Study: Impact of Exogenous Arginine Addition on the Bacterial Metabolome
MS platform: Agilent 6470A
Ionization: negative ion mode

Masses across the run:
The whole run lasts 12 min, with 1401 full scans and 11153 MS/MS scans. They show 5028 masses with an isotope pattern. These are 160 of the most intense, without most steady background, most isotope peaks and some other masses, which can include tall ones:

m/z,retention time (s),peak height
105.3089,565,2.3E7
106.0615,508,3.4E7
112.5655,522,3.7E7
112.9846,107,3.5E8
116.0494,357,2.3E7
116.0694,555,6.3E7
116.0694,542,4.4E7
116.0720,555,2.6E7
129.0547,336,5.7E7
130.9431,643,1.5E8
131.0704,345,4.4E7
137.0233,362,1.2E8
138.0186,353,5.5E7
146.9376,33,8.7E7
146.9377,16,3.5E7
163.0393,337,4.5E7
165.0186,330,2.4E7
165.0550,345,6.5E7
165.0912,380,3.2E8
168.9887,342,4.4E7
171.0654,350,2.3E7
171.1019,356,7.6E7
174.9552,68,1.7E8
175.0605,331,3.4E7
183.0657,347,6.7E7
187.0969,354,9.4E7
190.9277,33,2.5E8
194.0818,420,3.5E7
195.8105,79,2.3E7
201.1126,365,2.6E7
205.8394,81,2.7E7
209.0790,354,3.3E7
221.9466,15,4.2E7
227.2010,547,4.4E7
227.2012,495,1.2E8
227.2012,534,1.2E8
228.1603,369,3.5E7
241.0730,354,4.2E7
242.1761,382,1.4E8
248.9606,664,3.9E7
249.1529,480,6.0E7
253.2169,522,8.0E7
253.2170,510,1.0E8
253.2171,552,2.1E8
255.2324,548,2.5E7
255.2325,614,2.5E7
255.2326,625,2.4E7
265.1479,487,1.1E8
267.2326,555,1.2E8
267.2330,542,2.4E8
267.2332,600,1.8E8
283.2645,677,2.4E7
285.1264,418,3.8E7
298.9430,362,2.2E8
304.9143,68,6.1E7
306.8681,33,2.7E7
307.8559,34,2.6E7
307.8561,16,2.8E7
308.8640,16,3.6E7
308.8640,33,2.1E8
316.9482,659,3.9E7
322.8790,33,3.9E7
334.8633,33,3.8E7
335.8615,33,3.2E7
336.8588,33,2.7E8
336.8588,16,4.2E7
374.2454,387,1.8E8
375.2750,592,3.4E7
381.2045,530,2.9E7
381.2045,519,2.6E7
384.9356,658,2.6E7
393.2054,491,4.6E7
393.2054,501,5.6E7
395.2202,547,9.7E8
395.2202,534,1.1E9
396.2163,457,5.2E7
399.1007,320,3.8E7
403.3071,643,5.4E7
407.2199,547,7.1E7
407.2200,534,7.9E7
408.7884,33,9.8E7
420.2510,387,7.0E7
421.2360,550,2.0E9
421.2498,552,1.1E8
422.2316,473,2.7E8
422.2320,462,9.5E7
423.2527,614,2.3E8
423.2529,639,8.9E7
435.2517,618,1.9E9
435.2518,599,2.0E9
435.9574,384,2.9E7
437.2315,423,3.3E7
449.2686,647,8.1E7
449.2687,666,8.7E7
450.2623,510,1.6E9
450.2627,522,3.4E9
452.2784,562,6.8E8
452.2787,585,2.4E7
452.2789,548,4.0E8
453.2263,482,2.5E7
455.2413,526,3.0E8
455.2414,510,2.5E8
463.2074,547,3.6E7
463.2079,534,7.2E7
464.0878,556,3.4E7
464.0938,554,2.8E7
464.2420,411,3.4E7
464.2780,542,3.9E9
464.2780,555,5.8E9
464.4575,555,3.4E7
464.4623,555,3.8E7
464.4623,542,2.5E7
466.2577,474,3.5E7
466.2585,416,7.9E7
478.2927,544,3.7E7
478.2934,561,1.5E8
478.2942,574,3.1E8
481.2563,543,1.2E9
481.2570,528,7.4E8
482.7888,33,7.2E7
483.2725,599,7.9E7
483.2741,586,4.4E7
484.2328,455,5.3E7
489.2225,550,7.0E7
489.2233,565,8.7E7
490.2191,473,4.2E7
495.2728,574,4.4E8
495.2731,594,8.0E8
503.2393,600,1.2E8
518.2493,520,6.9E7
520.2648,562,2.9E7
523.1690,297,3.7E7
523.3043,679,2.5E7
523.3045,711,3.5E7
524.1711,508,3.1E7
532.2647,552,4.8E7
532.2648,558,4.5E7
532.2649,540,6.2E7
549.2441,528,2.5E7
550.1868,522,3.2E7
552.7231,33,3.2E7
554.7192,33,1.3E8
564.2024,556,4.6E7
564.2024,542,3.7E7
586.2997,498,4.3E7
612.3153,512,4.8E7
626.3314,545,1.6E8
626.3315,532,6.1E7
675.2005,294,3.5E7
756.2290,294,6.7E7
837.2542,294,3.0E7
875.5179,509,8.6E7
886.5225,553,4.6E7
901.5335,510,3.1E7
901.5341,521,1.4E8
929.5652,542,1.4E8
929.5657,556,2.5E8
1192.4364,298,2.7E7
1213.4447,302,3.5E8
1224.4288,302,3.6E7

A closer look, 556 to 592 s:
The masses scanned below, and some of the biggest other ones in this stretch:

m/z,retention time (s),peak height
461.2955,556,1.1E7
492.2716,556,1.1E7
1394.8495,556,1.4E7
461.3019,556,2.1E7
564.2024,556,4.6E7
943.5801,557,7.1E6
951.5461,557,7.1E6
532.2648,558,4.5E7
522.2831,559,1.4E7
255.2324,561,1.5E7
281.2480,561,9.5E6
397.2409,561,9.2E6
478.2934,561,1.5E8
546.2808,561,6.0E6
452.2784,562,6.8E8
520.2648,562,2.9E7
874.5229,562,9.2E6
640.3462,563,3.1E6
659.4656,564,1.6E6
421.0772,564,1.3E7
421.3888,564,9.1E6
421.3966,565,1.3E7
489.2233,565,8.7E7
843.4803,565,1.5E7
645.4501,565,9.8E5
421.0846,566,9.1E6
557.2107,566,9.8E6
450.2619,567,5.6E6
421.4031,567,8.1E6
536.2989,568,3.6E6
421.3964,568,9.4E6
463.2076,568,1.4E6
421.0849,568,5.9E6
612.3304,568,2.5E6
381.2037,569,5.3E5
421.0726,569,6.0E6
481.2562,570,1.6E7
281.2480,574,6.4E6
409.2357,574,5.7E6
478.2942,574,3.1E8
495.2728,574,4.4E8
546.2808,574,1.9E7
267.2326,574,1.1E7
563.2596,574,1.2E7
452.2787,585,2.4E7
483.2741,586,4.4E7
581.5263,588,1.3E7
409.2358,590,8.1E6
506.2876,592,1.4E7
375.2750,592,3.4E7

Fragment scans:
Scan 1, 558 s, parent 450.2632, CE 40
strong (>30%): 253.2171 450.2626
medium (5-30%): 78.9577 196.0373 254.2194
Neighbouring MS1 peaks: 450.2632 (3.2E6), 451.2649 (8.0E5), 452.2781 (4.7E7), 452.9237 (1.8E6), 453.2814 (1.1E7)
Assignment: Fragments are those of a lysophosphatidylethanolamine. Mass fits LPE 16:1, C21H42NO7P, as [M-H]-.
Fragment ions:
450.2626 precursor
253.2171 C16H29O2-
196.0373 C5H11NO5P-
78.9577 O3P-

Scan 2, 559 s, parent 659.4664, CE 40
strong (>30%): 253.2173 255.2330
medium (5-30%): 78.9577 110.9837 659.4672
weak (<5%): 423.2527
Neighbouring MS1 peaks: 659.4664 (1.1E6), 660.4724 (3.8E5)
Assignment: Likely formula C36H69O8P ([M-H]-, ion C36H68O8P-).
Ranked candidates for C36H69O8P [M-H]-:
CCCCC=CCCCCCCCCCC(=O)OC(COC(=O)CCCCCCCCCCCCCCC)COP(=O)(O)OC: 0.29
not listed: 0.71
Fragment ions:
659.4672 precursor
423.2527 C20H40O7P-
255.2330 C16H31O2-
253.2173 C16H29O2-
110.9837 CH4O4P-
78.9577 O3P-

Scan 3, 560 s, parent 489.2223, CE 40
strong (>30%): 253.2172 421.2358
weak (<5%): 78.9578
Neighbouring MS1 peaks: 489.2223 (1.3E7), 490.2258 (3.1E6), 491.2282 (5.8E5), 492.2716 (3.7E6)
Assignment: Likely formula C20H39O7P ([M-H+HCOONa]-, ion C21H39NaO9P-). Class: Glycerophospholipids. This ion alone may not settle the call.
Fragment ions:
253.2172 C16H29O2-
78.9578 O3P-

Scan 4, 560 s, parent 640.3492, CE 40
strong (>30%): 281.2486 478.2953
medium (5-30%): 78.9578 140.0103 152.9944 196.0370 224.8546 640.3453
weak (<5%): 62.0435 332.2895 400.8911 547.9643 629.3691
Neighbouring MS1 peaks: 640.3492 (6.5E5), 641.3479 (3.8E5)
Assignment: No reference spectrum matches. Candidate ion formulas, none certain: C29H55NO12P- 0.20. Mass differences fit C6H10O5 to 478.2953.

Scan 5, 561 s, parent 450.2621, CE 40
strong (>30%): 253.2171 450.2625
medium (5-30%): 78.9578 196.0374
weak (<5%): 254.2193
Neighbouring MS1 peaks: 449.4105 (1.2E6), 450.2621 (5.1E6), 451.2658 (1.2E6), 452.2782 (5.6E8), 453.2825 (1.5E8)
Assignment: LPE 16:1, C21H42NO7P, [M-H]-; lysophosphatidylethanolamine by its class-specific fragments.
Fragment ions:
450.2625 precursor
253.2171 C16H29O2-
196.0374 C5H11NO5P-
78.9578 O3P-

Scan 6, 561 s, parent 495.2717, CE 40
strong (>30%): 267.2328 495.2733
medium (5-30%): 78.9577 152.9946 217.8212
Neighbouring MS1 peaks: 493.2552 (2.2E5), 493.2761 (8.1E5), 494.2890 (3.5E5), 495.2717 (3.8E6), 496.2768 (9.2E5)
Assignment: lysophosphatidylglycerol; LPG 17:1; C23H45O9P; [M-H]-.
Fragment ions:
495.2733 precursor
267.2328 C17H31O2-
152.9946 C3H6O5P-
78.9577 O3P-

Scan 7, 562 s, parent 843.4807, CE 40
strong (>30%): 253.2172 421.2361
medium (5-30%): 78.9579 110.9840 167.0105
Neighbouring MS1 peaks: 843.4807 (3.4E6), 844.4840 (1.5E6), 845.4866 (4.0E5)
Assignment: Comes out with scan 3, and the two masses fit one molecule, C20H39O7P, as [M-H+HCOONa]- there and [2M-H]- here. The ion is then C40H77O14P2-.
Fragment ions:
253.2172 C16H29O2-
167.0105 C4H8O5P-
110.9840 CH4O4P-
78.9579 O3P-

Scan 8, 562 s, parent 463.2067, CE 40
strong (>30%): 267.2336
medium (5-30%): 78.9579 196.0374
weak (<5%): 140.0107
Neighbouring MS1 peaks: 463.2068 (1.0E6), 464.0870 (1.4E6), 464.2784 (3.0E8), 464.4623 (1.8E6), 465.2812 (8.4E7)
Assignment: Likely formula C18H37O7P ([M-H+HCOONa]-, ion C19H37NaO9P-). Class: Glycerophospholipids. This ion alone may not settle the call.
Fragment ions:
267.2336 C17H31O2-
78.9579 O3P-

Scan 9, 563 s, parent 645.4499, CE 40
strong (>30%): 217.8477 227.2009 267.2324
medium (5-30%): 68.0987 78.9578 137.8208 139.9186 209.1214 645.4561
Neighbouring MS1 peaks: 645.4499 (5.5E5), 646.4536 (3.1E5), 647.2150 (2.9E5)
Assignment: Likely formula C35H67O8P ([M-H]-, ion C35H66O8P-).
Ranked candidates for C35H67O8P [M-H]-:
CCCCCCCC=CCCCCCCCC(=O)OC(COC(=O)CCCCCCCCCCCCC)COP(=O)(O)OC: 0.26
not listed: 0.74
Fragment ions:
267.2324 C17H31O2-
227.2009 C14H27O2-
78.9578 O3P-

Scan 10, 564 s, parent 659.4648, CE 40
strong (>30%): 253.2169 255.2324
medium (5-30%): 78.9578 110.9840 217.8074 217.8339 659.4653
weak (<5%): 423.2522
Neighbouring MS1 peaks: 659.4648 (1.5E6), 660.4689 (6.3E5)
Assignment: Likely formula C36H69O8P ([M-H]-, ion C36H68O8P-).
Ranked candidates for C36H69O8P [M-H]-:
CCCCC=CCCCCCCCCCC(=O)OC(COC(=O)CCCCCCCCCCCCCCC)COP(=O)(O)OC: 0.29
not listed: 0.71
Fragment ions:
659.4653 precursor
423.2522 C20H40O7P-
255.2324 C16H31O2-
253.2169 C16H29O2-
110.9840 CH4O4P-
78.9578 O3P-

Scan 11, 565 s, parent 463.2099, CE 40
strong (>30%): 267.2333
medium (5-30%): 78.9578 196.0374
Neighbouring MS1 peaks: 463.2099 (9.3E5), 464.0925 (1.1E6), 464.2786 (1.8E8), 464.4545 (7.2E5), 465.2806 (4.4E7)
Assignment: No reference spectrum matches. No formula scored well.

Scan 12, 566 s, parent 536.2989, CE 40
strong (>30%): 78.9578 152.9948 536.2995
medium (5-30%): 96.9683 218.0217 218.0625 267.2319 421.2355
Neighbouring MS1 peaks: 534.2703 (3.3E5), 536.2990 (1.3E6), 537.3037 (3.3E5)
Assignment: Likely formula C25H48NO9P ([M-H]-, ion C25H47NO9P-). Class: Glycerophospholipids.
Fragment ions:
536.2995 precursor
421.2355 C20H38O7P-
267.2319 C17H31O2-
218.0625 C15H8NO-
152.9948 C3H6O5P-
96.9683 H2O4P-
78.9578 O3P-

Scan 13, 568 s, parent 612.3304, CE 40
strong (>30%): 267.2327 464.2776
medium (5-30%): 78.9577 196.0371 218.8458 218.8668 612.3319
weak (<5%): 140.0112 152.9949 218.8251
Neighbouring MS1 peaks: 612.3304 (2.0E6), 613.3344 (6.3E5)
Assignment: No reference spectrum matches. Candidate ion formulas, none certain: C31H51NO9P- 0.64. Top candidate: [M-H]- of C31H52NO9P. Under C31H51NO9P-: fragments: 267.2327 C17H31O2-, 196.0371 C5H11NO5P-, 152.9949 C3H6O5P-, 140.0112 C2H7NO4P-, 78.9577 O3P-.

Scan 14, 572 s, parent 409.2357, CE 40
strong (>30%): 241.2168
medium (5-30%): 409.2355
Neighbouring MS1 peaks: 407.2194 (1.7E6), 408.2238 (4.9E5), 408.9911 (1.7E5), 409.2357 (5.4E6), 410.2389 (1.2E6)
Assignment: Likely formula C19H39O7P ([M-H]-, ion C19H38O7P-).
Ranked candidates for C19H39O7P [M-H]-:
CCCCCCCCCCCCCCC(=O)OCC(O)COP(=O)(O)OC (in silico): 0.12
CCC(C)CCCCCCCCCCC(=O)OCC(O)COP(=O)(O)OC (in silico): 0.05
not listed: 0.83
Fragment ions:
409.2355 precursor
241.2168 C15H29O2-

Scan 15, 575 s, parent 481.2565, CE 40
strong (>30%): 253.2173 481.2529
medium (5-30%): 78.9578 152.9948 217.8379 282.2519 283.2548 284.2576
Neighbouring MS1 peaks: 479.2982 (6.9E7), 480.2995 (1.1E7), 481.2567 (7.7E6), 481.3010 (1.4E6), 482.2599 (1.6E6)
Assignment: lysophosphatidylglycerol; LPG 16:1; C22H43O9P; [M-H]-. The chain is known only by its carbons and double bonds.
Fragment ions:
481.2529 precursor
253.2173 C16H29O2-
152.9948 C3H6O5P-
78.9578 O3P-

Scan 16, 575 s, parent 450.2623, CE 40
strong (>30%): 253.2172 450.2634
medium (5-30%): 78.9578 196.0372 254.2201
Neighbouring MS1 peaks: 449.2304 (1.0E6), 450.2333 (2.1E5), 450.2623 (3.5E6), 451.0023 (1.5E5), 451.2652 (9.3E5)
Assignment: Level 3: LPE 16:1 | C21H42NO7P | [M-H]-.
Fragment ions:
450.2634 precursor
253.2172 C16H29O2-
196.0372 C5H11NO5P-
78.9578 O3P-

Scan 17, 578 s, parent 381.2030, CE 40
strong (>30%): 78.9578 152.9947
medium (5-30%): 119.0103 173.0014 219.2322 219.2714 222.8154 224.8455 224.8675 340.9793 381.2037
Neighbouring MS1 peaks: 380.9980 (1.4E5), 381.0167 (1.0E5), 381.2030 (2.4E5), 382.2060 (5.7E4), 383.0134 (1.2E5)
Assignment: Probably LPA 14:0, C17H35O7P, as [M-H]-. The spectrum may be mixed.
Fragment ions:
381.2037 precursor
173.0014 C6H6O4P-
152.9947 C3H6O5P-
78.9578 O3P-

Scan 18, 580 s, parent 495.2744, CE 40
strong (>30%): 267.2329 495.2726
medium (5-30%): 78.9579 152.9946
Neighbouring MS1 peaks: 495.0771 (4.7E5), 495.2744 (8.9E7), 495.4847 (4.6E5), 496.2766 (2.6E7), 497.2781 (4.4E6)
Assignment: Level 3: LPG 17:1 | C23H45O9P | [M-H]-.
Fragment ions:
495.2726 precursor
267.2329 C17H31O2-
152.9946 C3H6O5P-
78.9579 O3P-

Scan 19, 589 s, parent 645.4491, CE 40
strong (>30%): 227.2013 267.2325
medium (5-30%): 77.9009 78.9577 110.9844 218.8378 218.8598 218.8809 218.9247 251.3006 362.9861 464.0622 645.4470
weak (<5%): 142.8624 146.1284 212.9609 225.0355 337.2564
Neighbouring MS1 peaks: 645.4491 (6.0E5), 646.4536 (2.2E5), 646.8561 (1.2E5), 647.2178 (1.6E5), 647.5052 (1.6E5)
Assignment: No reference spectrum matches. Candidate ion formulas, none certain: C35H66O8P- 0.78. Top candidate: [M-H]- of C35H67O8P. Under C35H66O8P-: fragments: 267.2325 C17H31O2-, 227.2013 C14H27O2-, 110.9844 CH4O4P-, 78.9577 O3P-.

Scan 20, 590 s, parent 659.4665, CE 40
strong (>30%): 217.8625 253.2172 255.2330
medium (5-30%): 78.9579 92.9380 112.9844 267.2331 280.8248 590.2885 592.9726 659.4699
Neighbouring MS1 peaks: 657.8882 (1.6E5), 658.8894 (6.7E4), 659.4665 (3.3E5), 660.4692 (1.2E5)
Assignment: Likely formula C36H69O8P ([M-H]-, ion C36H68O8P-).
Ranked candidates for C36H69O8P [M-H]-:
CCCCC=CCCCCCCCCCC(=O)OC(COC(=O)CCCCCCCCCCCCCCC)COP(=O)(O)OC: 0.43
CCCCCCC=CCCCCCCCC(=O)OC(COC(=O)CCCCCCCCCCCCCCC)COP(=O)(O)OC: 0.08
CCCCCCC=CCCCCCCCC(=O)OC(COC(=O)CCCCCCCCCCCCCC)COP(=O)(O)OCC: 0.06
not listed: 0.43
Fragment ions:
659.4699 precursor
267.2331 C17H31O2-
255.2330 C16H31O2-
253.2172 C16H29O2-
78.9579 O3P-

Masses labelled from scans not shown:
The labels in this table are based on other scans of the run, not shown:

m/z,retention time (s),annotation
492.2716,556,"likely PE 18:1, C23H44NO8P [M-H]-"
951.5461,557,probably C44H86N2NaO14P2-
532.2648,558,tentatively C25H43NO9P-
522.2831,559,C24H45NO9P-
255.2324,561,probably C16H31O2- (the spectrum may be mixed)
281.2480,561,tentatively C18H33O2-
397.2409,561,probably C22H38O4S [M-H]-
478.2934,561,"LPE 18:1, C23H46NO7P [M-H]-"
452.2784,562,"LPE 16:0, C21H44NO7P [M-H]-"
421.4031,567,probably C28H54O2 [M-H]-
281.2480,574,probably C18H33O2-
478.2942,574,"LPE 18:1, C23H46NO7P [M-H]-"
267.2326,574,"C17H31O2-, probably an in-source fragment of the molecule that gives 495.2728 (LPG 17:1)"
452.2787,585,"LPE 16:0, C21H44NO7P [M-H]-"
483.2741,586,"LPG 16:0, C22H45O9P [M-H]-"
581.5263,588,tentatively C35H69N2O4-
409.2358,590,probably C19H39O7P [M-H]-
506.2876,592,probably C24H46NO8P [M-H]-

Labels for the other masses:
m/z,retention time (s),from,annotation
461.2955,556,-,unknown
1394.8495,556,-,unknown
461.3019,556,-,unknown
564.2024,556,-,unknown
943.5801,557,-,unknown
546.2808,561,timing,probably [M-H+HCOONa]- of the molecule that gives 478.2934 (LPE 18:1)
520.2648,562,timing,probably [M-H+HCOONa]- of the molecule that gives 452.2784 (LPE 16:0)
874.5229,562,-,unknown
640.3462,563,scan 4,unknown
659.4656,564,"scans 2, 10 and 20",probably C36H69O8P [M-H]-
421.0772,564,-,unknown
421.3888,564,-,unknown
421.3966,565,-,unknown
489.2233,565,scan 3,probably C20H39O7P [M-H+HCOONa]-
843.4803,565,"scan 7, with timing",probably [2M-H]- of the molecule that gives 489.2233 (C20H39O7P)
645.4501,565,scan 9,probably C35H67O8P [M-H]-
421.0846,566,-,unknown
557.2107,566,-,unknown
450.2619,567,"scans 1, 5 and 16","LPE 16:1, C21H42NO7P [M-H]-"
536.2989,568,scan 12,probably C25H48NO9P [M-H]-
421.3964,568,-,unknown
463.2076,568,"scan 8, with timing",probably [M-H+CH3COONa]- of the molecule that gives 381.2037 (likely LPA 14:0)
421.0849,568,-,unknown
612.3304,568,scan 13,unknown
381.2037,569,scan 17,"likely LPA 14:0, C17H35O7P [M-H]- (the spectrum may be mixed)"
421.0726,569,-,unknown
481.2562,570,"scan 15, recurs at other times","LPG 16:1, C22H43O9P [M-H]- (perhaps background, or a peak's tail)"
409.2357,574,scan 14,probably C19H39O7P [M-H]-
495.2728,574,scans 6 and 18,"LPG 17:1, C23H45O9P [M-H]-"
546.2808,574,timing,probably [M-H+HCOONa]- of the molecule that gives 478.2942 (LPE 18:1)
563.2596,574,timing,probably [M-H+HCOONa]- of the molecule that gives 495.2728 (LPG 17:1)
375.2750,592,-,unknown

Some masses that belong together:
- At 561 s, 2 masses probably come from one molecule, LPE 18:1 (C23H46NO7P): 478.2934 [M-H]- and 546.2808 [M-H+HCOONa]-.
- At 562 s, 2 masses probably come from one molecule, LPE 16:0 (C21H44NO7P): 452.2784 [M-H]- and 520.2648 [M-H+HCOONa]-.
- At 565 s, 2 masses probably come from one molecule, C20H39O7P: 489.2233 [M-H+HCOONa]- and 843.4803 [2M-H]-.
- At 569 s, 2 masses probably come from one molecule, likely LPA 14:0 (C17H35O7P): 381.2037 [M-H]- and 463.2076 [M-H+CH3COONa]-.
- At 574 s, 3 masses probably come from one molecule, LPG 17:1 (C23H45O9P): 495.2728 [M-H]-, 563.2596 [M-H+HCOONa]- and 267.2326 fragment.
- At 574 s, 2 masses probably come from one molecule, LPE 18:1 (C23H46NO7P): 478.2942 [M-H]- and 546.2808 [M-H+HCOONa]-.